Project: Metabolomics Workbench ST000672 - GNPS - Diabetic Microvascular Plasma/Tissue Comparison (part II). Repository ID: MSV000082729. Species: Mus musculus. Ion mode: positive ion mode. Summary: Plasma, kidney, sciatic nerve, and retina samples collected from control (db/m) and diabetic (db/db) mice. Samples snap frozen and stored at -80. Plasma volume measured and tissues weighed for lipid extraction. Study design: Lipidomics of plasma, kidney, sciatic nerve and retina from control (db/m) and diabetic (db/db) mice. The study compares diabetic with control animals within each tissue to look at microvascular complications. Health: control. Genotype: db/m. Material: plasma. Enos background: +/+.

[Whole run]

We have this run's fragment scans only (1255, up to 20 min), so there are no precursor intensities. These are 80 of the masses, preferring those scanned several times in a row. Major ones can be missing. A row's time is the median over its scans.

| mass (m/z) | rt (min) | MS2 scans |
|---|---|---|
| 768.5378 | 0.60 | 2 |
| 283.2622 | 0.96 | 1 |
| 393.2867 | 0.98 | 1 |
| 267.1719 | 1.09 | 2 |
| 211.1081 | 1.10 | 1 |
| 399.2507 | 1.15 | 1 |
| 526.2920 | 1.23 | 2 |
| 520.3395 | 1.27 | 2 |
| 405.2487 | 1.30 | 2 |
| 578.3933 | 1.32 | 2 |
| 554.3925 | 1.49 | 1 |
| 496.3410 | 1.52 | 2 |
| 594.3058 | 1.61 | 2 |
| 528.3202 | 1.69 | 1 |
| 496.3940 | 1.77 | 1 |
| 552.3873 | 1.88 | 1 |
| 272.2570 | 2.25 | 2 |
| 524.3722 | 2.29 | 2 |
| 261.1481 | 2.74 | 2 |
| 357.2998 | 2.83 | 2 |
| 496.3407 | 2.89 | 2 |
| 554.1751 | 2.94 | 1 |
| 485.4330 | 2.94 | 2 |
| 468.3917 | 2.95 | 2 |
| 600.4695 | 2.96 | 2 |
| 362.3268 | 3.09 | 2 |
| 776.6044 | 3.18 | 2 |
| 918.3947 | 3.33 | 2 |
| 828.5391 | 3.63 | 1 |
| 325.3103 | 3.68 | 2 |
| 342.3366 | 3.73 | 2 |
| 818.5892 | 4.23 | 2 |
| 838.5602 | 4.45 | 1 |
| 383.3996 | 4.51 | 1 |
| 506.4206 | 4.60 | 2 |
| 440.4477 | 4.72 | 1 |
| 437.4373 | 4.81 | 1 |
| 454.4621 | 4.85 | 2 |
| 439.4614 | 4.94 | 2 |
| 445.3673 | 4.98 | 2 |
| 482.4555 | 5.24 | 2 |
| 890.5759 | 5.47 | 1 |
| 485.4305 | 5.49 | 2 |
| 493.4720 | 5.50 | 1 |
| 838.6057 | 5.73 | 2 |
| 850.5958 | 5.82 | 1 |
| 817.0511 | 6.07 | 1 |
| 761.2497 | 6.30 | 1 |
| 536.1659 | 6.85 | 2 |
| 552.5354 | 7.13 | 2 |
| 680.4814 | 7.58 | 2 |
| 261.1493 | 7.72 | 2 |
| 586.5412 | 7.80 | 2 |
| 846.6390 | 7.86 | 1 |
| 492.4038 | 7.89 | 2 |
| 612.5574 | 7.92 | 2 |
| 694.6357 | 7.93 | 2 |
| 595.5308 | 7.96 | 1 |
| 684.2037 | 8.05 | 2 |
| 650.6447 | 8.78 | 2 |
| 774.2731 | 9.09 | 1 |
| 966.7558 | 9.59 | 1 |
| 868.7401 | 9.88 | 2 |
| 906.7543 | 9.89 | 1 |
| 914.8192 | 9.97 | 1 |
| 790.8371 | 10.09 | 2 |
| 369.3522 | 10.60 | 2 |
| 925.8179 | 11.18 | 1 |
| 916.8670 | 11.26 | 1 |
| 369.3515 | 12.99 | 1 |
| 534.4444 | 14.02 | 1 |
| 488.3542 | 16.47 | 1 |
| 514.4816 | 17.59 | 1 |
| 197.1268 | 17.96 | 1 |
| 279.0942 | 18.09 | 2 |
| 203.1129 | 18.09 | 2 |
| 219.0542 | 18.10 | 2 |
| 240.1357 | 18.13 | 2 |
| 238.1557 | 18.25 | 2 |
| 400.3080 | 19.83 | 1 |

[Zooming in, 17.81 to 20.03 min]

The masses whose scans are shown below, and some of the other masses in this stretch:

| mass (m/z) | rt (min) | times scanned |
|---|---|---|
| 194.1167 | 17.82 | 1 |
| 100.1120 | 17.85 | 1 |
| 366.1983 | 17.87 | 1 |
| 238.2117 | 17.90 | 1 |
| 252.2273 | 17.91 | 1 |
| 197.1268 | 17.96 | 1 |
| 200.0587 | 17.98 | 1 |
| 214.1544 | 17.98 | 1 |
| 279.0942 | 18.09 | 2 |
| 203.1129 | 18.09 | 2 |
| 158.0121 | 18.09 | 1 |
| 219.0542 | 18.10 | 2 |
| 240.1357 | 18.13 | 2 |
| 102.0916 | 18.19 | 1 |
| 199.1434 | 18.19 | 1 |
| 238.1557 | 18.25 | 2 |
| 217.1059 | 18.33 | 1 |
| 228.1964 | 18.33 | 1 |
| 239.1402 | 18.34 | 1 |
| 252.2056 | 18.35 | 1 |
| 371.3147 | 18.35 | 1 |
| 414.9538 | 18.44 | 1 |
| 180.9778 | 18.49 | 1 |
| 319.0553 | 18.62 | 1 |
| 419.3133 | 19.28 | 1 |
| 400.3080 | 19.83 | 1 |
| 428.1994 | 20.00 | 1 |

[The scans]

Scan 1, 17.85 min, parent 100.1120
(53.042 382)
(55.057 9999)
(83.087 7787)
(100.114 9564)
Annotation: The ion is C6H14N+.

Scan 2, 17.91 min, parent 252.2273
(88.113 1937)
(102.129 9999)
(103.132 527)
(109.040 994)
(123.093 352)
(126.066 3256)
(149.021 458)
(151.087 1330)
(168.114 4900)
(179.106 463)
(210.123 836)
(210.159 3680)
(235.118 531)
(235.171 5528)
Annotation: By mass alone: 88.113 C5H14N+. No confident formula. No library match.

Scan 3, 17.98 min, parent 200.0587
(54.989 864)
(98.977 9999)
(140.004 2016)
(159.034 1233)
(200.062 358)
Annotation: Likely calcium adduct ion: CaC7H14NO3+.

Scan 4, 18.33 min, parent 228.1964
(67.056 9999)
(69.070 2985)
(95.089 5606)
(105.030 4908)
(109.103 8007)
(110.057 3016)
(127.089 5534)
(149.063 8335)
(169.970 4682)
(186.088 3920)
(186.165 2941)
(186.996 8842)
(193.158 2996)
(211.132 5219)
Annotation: By mass alone: 69.070 C5H9+. No confident formula. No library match.

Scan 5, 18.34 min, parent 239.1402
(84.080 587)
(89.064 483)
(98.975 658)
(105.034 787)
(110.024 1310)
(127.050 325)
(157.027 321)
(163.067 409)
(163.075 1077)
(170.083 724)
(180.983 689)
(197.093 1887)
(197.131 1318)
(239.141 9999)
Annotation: Best ion formula, uncertain: C12H19N2O3+. The call may need more than this one scan.
Ranked candidates for C12H15NO3 [M+NH4]+:
Carbofuran, CNC(=O)Oc1cccc2c1OC(C)(C)C2: 0.23
something else: 0.77
Peaks:
m/z 84.080 C5H10N+
m/z 105.034 C7H5O+
m/z 110.024 C5H4NO2+
m/z 127.050 C5H7N2O2+
m/z 163.075 C10H11O2+ loss of C2H8N2O
m/z 170.083 C8H12NO3+ loss of C4H7N
m/z 197.093 C9H13N2O3+ loss of C3H6
m/z 239.141 precursor

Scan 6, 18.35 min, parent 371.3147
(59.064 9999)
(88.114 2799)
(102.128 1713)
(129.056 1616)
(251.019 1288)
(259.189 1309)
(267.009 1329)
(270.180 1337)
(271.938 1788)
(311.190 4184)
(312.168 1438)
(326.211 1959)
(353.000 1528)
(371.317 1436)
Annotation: Best ion formula, uncertain: C22H43O4+. The call may need more than this one scan.

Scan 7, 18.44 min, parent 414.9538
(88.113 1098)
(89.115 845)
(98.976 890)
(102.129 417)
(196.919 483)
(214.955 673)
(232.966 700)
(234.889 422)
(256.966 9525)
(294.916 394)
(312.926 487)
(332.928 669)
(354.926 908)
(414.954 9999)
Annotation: Likely inorganic or metal-containing ion. A better scan would help confirm this.

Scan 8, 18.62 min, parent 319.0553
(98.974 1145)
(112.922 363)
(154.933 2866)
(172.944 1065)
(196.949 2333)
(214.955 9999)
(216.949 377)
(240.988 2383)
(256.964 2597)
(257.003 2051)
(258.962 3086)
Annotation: Likely inorganic or metal-containing ion.

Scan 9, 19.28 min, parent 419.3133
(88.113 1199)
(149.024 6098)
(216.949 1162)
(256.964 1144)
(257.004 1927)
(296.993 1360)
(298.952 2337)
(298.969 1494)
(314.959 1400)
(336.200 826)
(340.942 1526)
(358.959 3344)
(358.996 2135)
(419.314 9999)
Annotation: By mass alone: 88.113 C5H14N+. No confident formula. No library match.

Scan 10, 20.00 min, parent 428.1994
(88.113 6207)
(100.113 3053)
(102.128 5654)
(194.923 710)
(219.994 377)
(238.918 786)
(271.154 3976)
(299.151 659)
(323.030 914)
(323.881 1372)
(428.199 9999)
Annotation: By mass alone: 102.128 C6H16N+, 100.113 C6H14N+, 88.113 C5H14N+. Tentative formulas, best first: C23H30N3O3S+ 0.10. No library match.

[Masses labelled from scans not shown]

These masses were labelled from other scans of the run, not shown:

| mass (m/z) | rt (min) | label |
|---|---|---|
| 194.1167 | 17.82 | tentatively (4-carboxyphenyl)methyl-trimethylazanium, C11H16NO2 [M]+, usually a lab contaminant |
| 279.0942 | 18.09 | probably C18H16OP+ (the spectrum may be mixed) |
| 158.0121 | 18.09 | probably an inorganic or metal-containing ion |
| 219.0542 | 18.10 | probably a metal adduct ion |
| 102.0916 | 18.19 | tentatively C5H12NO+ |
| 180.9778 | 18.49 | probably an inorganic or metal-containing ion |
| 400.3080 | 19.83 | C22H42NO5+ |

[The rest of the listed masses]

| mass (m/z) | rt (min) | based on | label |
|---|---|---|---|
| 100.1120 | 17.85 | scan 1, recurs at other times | probably C6H14N+ (perhaps background, or a peak's tail) |
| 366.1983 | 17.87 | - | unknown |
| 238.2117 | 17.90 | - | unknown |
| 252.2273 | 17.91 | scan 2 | unknown |
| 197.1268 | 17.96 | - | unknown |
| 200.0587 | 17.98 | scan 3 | probably a calcium adduct ion |
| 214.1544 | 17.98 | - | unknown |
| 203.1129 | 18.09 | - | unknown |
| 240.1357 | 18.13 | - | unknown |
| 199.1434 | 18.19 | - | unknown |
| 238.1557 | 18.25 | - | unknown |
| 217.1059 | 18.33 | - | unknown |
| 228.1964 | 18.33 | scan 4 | unknown |
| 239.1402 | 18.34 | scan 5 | tentatively C12H19N2O3+ |
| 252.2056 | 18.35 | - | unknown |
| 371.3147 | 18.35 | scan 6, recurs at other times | tentatively C22H43O4+ (perhaps background, or a peak's tail) |
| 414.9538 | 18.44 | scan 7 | probably an inorganic or metal-containing ion |
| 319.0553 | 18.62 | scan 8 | probably an inorganic or metal-containing ion |
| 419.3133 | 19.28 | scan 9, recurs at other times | unknown (perhaps background, or a peak's tail) |
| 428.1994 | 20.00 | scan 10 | unknown |